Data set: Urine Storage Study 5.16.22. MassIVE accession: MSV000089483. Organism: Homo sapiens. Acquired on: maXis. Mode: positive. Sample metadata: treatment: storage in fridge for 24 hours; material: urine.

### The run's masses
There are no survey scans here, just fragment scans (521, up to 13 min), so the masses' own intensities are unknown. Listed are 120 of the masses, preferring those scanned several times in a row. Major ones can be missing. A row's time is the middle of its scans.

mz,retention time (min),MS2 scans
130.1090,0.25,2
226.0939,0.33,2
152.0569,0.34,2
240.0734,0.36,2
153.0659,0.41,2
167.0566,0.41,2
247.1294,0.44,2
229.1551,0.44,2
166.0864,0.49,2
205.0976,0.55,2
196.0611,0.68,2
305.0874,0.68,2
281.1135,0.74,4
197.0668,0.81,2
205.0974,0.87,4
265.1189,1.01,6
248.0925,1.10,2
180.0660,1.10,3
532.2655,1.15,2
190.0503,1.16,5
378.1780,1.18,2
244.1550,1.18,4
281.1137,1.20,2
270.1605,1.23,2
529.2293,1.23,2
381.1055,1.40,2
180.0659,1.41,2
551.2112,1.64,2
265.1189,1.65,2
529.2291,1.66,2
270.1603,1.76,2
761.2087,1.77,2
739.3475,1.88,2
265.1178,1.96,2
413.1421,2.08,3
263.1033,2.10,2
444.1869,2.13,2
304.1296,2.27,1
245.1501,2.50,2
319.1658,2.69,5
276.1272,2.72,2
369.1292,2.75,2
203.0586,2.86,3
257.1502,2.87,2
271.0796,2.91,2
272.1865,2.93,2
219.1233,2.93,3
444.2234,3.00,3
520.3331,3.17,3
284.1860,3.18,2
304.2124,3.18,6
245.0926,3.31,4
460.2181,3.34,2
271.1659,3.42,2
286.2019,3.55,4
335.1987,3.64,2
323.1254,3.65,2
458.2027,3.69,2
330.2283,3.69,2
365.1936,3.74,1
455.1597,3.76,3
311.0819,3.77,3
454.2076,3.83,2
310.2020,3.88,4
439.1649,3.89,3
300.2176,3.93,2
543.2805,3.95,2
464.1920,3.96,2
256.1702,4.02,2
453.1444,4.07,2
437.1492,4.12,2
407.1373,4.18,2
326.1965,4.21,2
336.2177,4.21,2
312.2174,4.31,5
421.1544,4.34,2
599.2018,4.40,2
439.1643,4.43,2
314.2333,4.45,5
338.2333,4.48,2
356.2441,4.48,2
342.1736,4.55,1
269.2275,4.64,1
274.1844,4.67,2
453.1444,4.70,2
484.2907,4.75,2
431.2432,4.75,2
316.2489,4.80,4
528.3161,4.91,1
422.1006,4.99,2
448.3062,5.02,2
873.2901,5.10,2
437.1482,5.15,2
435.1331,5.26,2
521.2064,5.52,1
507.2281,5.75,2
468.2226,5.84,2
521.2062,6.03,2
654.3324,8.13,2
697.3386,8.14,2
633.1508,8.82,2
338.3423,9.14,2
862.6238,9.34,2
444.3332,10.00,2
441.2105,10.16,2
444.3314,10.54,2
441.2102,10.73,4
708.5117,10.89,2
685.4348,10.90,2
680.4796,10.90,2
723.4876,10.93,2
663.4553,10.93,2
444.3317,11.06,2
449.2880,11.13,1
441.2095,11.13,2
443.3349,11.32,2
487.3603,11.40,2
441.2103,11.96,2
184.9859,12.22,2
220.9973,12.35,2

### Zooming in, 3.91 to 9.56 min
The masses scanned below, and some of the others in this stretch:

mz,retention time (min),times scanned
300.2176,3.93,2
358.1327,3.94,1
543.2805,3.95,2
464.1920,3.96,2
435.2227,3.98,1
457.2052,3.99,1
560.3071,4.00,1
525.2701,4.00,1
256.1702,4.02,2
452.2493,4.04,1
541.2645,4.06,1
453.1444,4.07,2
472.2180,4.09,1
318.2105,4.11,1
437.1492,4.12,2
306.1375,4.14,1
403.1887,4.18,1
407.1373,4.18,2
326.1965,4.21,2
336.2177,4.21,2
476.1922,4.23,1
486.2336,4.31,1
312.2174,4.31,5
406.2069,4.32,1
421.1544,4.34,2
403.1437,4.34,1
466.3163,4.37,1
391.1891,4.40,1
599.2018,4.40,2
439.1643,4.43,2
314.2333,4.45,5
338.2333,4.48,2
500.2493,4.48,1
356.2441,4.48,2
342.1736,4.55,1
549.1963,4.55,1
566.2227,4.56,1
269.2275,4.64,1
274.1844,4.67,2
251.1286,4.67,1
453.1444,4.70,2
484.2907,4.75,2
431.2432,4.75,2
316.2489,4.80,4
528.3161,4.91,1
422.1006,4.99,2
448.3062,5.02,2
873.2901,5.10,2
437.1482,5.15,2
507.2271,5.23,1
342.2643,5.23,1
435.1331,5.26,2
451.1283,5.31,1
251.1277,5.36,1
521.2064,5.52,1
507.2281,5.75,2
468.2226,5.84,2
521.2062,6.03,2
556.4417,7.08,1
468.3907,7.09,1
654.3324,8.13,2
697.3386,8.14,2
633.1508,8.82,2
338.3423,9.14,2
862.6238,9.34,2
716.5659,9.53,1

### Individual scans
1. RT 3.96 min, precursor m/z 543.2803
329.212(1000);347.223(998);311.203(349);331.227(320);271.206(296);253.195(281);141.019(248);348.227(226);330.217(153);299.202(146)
Ion C27H43O11+, likely [M+H]+ of C27H42O11; structure open. (p = 0.73).
Assigned peaks:
141.019 C6H5O4+
253.195 C19H25+
271.206 C19H27O+
299.202 C20H27O2+
329.212 C21H29O3+
331.227 C21H31O3+
347.223 C21H31O4+
Chance of each structure for C27H42O11 [M+H]+:
0.27 Cortolone-3-glucuronide, CC12CC(OC3OC(C(=O)O)C(O)C(O)C3O)CCC1CCC1C2C(=O)CC2(C)C1CCC2(O)C(O)CO
0.10 CC12CCC(O)CC1CCC1C2C(O)CC2(C)C1CCC2(O)C(=O)COC1OC(C(=O)O)C(O)C(O)C1O
0.09 CC12CCC(OC3OC(C(=O)O)C(O)C(O)C3O)CC1CCC1C2C(=O)CC2(C)C1CCC2(O)C(O)CO
0.05 CC12CCC(O)CC1CCC1C2C(=O)CC2(C)C1CCC2(OC(=O)C(O)C(O)C(O)C(O)CO)C(=O)CO
0.49 none of these

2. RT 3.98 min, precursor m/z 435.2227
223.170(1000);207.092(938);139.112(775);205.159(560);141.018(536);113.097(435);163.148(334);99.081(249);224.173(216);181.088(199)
Ion formula probably C20H35O10+. Another ion of the same compound would help confirm this. (p = 0.74).
Assigned peaks:
99.081 C6H11O+
113.097 C7H13O+
139.112 C9H15O+
141.018 C6H5O4+
163.148 C12H19+
205.159 C14H21O+
223.170 C14H23O2+

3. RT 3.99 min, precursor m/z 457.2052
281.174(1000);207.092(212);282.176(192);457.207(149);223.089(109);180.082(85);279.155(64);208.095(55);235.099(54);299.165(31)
Ion formula probably C20H34NaO10+. (p = 0.73).
Assigned peaks:
281.174 C14H26NaO4+
457.207 C20H34NaO10+ precursor

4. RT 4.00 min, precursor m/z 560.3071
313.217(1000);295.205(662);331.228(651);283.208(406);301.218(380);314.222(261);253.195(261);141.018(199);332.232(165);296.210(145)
Appears at about the same time as scan 1, and together they fit one molecule, C27H42O11, as [M+H]+ there and [M+NH4]+ here. That would make the ion C27H46NO11+.
Assigned peaks:
141.018 C6H5O4+
253.195 C19H25+
295.205 C21H27O+
301.218 C20H29O2+
331.228 C21H31O3+
Chance of each structure for C27H42O11 [M+NH4]+:
0.12 CC12CCC(OC3OC(C(=O)O)C(O)C(O)C3O)CC1CCC1C2C(O)CC2(C)C1CCC2(O)C(=O)CO
0.09 Cortolone-3-glucuronide, CC12CC(OC3OC(C(=O)O)C(O)C(O)C3O)CCC1CCC1C2C(=O)CC2(C)C1CCC2(O)C(O)CO
0.79 none of these

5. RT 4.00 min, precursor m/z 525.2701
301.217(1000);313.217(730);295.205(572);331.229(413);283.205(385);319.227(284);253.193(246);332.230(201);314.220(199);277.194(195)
Appears at about the same time as scan 1, and the two masses fit one molecule, C27H42O11, as [M+H]+ there and [M+H-H2O]+ here. The ion is then C27H41O10+.
Assigned peaks:
283.205 C20H27O+
295.205 C21H27O+
301.217 C20H29O2+
313.217 C21H29O2+
319.227 C20H31O3+
331.229 C21H31O3+
Chance of each structure for C27H40O10 [M+H]+:
0.08 CC12CC(=O)C3C(CCC4CC(O)CCC43C)C1CCC2C(=O)COC1OC(C(=O)O)C(O)C(O)C1O
0.07 CC12CC(=O)C3C(CCC4CC(OC5OC(C(=O)O)C(O)C(O)C5O)CCC43C)C1CCC2C(=O)CO
0.03 CC12CCC(=O)CC1CCC1C2CCC2(C)C1CCC2(O)C(=O)COC1OC(C(=O)O)C(O)C(O)C1O (in silico)
0.82 none of these

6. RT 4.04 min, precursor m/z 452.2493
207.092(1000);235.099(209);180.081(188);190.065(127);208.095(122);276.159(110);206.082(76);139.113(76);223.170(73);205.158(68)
Composition C20H38NO10+; not identified further. A better scan would help confirm this. Much of the strong signal is not assigned to this ion.

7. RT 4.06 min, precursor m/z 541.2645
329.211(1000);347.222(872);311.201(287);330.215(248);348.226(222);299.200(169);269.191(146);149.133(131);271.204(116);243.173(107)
Tentatively CC12CCC(OC3OC(C(=O)O)C(O)C(O)C3O)CC1CCC1C2C(=O)CC2(C)C1CCC2(O)C(=O)CO or a related isomer (C27H40O11, [M+H]+). (p = 0.52). Likely class: Steroids and steroid derivatives.
Assigned peaks:
149.133 C11H17+
269.191 C19H25O+
299.200 C20H27O2+
311.201 C21H27O2+
329.211 C21H29O3+
347.222 C21H31O4+
Chance of each structure for C27H40O11 [M+H]+:
0.33 CC12CCC(OC3OC(C(=O)O)C(O)C(O)C3O)CC1CCC1C2C(=O)CC2(C)C1CCC2(O)C(=O)CO
0.23 CC12CCC(O)CC1CCC1C2C(=O)CC2(C)C1CCC2(O)C(=O)COC1OC(C(=O)O)C(O)C(O)C1O
0.44 none of these

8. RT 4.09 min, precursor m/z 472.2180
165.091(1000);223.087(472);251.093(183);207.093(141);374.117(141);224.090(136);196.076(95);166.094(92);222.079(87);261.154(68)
[M+NH4]+ of C22H30O10; probably alpha-CEHC glucuronide, Cc1c(C)c2c(c(C)c1OC1OC(C(=O)O)C(O)C(O)C1O)CCC(C)(CCC(=O)O)O2 or a near isomer. A better scan would help confirm this. (p = 0.77).
Assigned peaks:
165.091 C10H13O2+
196.076 C13H10NO+
251.093 C13H15O5+
Chance of each structure for C22H30O10 [M+NH4]+:
0.29 alpha-CEHC glucuronide, Cc1c(C)c2c(c(C)c1OC1OC(C(=O)O)C(O)C(O)C1O)CCC(C)(CCC(=O)O)O2
0.71 none of these

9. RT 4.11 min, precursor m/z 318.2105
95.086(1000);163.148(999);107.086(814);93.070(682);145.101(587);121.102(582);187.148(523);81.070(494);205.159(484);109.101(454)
Ion formula probably C16H32NO3S+. (p = 0.50).
Assigned peaks:
81.070 C6H9+
93.070 C7H9+
95.086 C7H11+
107.086 C8H11+
109.101 C8H13+
121.102 C9H13+
145.101 C11H13+
163.148 C12H19+
187.148 C14H19+
205.159 C14H21O+

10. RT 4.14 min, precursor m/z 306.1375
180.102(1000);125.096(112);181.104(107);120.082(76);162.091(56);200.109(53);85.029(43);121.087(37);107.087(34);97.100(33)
Ion C13H24NO5S+, likely [M+H]+ of C13H23NO5S; structure open. A better scan would help confirm this. (p = 0.82).
Assigned peaks:
85.029 C4H5O2+
120.082 C8H10N+
125.096 C8H13O+
162.091 C10H12NO+
180.102 C10H14NO2+

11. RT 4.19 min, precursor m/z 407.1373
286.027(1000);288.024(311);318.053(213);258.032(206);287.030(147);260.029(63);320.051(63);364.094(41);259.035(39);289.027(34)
[M+H]+ of C20H23ClN2O5: Amlodipine metabolite M9, CCOC(=O)c1c(COCCN)nc(C)c(C(=O)OC)c1-c1ccccc1Cl. Much of the strong signal is not assigned to this ion.

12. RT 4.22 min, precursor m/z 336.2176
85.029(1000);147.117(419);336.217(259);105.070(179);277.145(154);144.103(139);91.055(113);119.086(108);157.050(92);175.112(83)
A weak lead: CAR 12:4, C19H29NO4, [M+H]+. (p = 0.63).
Assigned peaks:
85.029 C4H5O2+
91.055 C7H7+
105.070 C8H9+
119.086 C9H11+
144.103 C7H14NO2+
147.117 C11H15+
157.050 C7H9O4+
175.112 C12H15O+
277.145 C16H21O4+ loss of C3H9N
336.217 C19H30NO4+ precursor

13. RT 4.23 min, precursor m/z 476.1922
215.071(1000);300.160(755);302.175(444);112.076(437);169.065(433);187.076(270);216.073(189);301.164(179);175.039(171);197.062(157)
Ion formula probably C24H30NO9+. (p = 0.59).
Assigned peaks:
112.076 C6H10NO+
169.065 C12H9O+
175.039 C10H7O3+
187.076 C12H11O2+
215.071 C13H11O3+
300.160 C18H22NO3+
302.175 C18H24NO3+

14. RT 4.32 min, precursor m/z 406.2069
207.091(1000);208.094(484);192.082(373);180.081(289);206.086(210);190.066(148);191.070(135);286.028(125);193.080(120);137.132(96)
Ion formula probably C18H32NO9+. A better scan would help confirm this.

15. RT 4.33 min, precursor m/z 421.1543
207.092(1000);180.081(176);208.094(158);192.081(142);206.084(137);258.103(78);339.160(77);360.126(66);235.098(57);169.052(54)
Level 2: Losartan Carboxaldehyde | C22H21ClN6O | [M+H]+ | c1(CCCC)nc(Cl)c(C=O)n1Cc1ccc(-c2ccccc2-c2nn[nH]n2)cc1.
Assigned peaks:
169.052 C8H10ClN2+
180.081 C13H10N+
192.081 C14H10N+
206.084 C14H10N2+•
207.092 C14H11N2+
235.098 C14H11N4+ from *Cc1ccc(-c2ccccc2-c2nn[nH]n2)cc1
258.103 C17H12N3+
339.160 C22H19N4+ loss of H3ClN2O

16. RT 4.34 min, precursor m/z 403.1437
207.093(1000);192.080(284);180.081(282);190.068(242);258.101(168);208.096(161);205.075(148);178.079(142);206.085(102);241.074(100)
Appears at about the same time as scan 15, and the two masses fit one molecule, C22H21ClN6O, as [M+H]+ there and [M+H-H2O]+ here. Tentatively Losartan Carboxaldehyde, CCCCc1nc(Cl)c(C=O)n1Cc1ccc(-c2ccccc2-c2nn[nH]n2)cc1 or a related isomer (C22H21ClN6O, [M+H-H2O]+). Another ion of the same compound would help confirm this. (p = 0.55).
Assigned peaks:
180.081 C13H10N+
206.085 C14H10N2+•
207.093 C14H11N2+

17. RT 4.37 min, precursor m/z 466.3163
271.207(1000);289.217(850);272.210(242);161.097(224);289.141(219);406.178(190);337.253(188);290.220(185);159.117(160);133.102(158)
Ion formula probably C26H44NO6+. (p = 0.76).
Assigned peaks:
133.102 C10H13+
159.117 C12H15+
161.097 C11H13O+
271.207 C19H27O+
289.217 C19H29O2+
337.253 C24H33O+

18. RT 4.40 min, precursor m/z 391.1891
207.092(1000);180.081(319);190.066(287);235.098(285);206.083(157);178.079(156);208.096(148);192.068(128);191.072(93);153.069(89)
Ion formula probably C21H23N6O2+. (p = 0.79).
Assigned peaks:
178.079 C14H10+•
180.081 C13H10N+
190.066 C14H8N+
192.068 C13H8N2+•
207.092 C14H11N2+
235.098 C14H11N4+

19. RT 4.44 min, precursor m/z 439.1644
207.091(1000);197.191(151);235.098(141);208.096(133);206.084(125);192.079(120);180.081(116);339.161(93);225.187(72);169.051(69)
Ion C22H24ClN6O2+, likely [M+H]+ of C22H23ClN6O2; structure open. (p = 0.94). Likely class: Azoles.
Assigned peaks:
169.051 C9H5N4+
180.081 C13H10N+
192.079 C8H15ClNO2+
206.084 C14H10N2+•
207.091 C14H11N2+
235.098 C14H11N4+
339.161 C22H19N4+
Chance of each structure for C22H23ClN6O2 [M+H]+:
0.06 CCCC(O)c1nc(Cl)c(CO)n1Cc1ccc(-c2ccccc2-c2nn[nH]n2)cc1
0.05 CCCCc1nc(Cl)c(C(O)O)n1Cc1ccc(-c2ccccc2-c2nn[nH]n2)cc1
0.89 none of these

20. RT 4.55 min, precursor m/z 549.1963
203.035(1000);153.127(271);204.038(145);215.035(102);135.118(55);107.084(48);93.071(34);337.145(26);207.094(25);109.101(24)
Composition C27H33O12+; not identified further. (p = 0.99). Likely class: Fatty Acyls.
Assigned peaks:
153.127 C10H17O+
203.035 C11H7O4+
215.035 C12H7O4+

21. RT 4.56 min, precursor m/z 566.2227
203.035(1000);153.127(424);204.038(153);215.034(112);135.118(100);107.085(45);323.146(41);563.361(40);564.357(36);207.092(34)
Ion C27H36NO12+, likely [M+NH4]+ of C27H32O12; structure open. (p = 0.97). Likely class: Fatty Acyls.
Assigned peaks:
107.085 C8H11+
135.118 C10H15+
153.127 C10H17O+
203.035 C11H7O4+
215.034 C12H7O4+

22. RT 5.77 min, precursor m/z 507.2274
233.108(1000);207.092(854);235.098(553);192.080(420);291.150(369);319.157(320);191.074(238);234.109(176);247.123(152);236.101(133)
Ion C27H32ClN6O2+, likely [M+H]+ of C27H31ClN6O2; structure open. (p = 0.98).
Assigned peaks:
191.074 C14H9N+•
192.080 C14H10N+
207.092 C14H11N2+
233.108 C16H13N2+
235.098 C14H11N4+
247.123 C17H15N2+
291.150 C19H19N2O+

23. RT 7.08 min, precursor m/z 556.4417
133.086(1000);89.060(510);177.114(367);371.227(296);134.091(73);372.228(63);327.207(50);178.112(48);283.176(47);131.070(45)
Composition C28H62NO9+; not identified further. (p = 1.00). Likely class: Organooxygen compounds.
Assigned peaks:
89.060 C4H9O2+
131.070 C6H11O3+
133.086 C6H13O3+
177.114 C11H15NO+•
283.176 C12H27O7+
371.227 C16H35O9+

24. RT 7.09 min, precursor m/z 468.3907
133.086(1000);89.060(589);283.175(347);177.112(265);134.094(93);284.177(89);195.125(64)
Ion C24H54NO7+, likely [M+NH4]+ of C24H50O7; structure open. (p = 0.93).
Assigned peaks:
283.175 C12H27O7+

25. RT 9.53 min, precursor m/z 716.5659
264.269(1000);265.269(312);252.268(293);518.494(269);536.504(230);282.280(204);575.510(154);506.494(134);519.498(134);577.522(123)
Ion C40H78NO9+, likely [M+H]+ of C40H77NO9; structure open. (p = 0.97).
Assigned peaks:
264.269 C18H34N+
282.280 C18H36NO+
506.494 C33H64NO2+
518.494 C34H64NO2+
536.504 C34H66NO3+
577.522 C37H69O4+

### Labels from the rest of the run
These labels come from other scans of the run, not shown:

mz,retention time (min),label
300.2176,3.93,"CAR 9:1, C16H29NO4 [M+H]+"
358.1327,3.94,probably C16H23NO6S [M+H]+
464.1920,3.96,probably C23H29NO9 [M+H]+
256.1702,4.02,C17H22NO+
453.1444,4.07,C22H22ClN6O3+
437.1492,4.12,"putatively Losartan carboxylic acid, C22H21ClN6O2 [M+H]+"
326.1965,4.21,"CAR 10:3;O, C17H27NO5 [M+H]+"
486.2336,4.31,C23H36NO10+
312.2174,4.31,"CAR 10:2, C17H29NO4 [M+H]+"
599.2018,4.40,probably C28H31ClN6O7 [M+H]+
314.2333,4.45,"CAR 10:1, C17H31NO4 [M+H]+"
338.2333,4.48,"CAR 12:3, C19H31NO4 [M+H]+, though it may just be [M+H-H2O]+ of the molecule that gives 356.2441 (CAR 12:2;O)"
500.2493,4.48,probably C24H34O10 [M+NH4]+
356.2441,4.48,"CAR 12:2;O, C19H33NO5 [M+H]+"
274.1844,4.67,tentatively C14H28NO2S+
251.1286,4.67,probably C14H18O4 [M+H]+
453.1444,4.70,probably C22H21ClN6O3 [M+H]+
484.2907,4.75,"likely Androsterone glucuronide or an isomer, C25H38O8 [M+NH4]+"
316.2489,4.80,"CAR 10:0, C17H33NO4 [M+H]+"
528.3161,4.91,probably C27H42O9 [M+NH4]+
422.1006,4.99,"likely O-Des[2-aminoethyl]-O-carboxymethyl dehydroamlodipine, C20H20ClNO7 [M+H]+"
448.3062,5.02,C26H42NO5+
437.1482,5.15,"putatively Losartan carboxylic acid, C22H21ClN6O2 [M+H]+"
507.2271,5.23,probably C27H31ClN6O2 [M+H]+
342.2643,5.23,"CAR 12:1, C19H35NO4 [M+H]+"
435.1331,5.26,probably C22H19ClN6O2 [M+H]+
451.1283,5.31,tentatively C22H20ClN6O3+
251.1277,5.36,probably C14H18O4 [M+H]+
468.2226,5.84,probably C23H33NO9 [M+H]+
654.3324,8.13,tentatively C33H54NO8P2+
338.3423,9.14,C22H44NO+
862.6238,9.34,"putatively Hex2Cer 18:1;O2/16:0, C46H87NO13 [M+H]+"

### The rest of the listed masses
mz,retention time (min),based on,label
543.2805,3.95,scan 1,probably C27H42O11 [M+H]+
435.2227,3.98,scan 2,tentatively C20H35O10+
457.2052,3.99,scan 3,tentatively C20H34NaO10+
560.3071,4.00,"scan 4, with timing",probably [M+NH4]+ of the molecule that gives 543.2805 (C27H42O11)
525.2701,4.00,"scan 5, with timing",probably [M+H-H2O]+ of the molecule that gives 543.2805 (C27H42O11)
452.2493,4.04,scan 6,probably C20H38NO10+ (the spectrum may be mixed)
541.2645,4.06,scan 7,"tentatively CC12CCC(OC3OC(C(=O)O)C(O)C(O)C3O)CC1CCC1C2C(=O)CC2(C)C1CCC2(O)C(=O)CO or an isomer, C27H40O11 [M+H]+"
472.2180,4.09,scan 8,"likely alpha-CEHC glucuronide or an isomer, C22H30O10 [M+NH4]+"
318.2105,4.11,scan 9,tentatively C16H32NO3S+
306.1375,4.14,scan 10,probably C13H23NO5S [M+H]+
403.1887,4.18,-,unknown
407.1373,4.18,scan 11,"likely Amlodipine metabolite M9, C20H23ClN2O5 [M+H]+ (the spectrum may be mixed)"
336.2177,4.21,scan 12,"tentatively CAR 12:4, C19H29NO4 [M+H]+"
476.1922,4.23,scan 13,tentatively C24H30NO9+
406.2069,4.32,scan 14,tentatively C18H32NO9+
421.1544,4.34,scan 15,"putatively Losartan Carboxaldehyde, C22H21ClN6O [M+H]+"
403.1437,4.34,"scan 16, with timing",probably [M+H-H2O]+ of the molecule that gives 421.1544 (putatively Losartan Carboxaldehyde)
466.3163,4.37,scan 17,tentatively C26H44NO6+
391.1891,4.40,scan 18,tentatively C21H23N6O2+
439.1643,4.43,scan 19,probably C22H23ClN6O2 [M+H]+
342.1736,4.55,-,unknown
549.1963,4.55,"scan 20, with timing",probably [M+H]+ of the molecule that gives 566.2227 (C27H32O12)
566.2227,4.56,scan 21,probably C27H32O12 [M+NH4]+
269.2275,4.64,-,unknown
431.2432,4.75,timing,probably [M+H-2H2O]+ of the molecule that gives 484.2907 (likely Androsterone glucuronide or an isomer)
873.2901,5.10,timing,probably [2M+H]+ of the molecule that gives 437.1482 (putatively Losartan carboxylic acid)
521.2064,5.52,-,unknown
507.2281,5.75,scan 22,probably C27H31ClN6O2 [M+H]+
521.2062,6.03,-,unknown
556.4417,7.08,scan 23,C28H62NO9+
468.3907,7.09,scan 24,probably C24H50O7 [M+NH4]+
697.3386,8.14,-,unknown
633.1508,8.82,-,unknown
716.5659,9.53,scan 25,probably C40H77NO9 [M+H]+

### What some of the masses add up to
- At 3.95 min, 3 masses probably come from one molecule, C27H42O11: 543.2805 [M+H]+, 560.3071 [M+NH4]+ and 525.2701 [M+H-H2O]+.
- At 4.34 min, 2 masses probably come from one molecule, putatively Losartan Carboxaldehyde (C22H21ClN6O): 421.1544 [M+H]+ and 403.1437 [M+H-H2O]+.
- At 4.56 min, 2 masses probably come from one molecule, C27H32O12: 566.2227 [M+NH4]+ and 549.1963 [M+H]+.
- At 4.75 min, 2 masses probably come from one molecule, likely Androsterone glucuronide or an isomer (C25H38O8): 484.2907 [M+NH4]+ and 431.2432 [M+H-2H2O]+.
- At 5.15 min, 2 masses probably come from one molecule, putatively Losartan carboxylic acid (C22H21ClN6O2): 437.1482 [M+H]+ and 873.2901 [2M+H]+.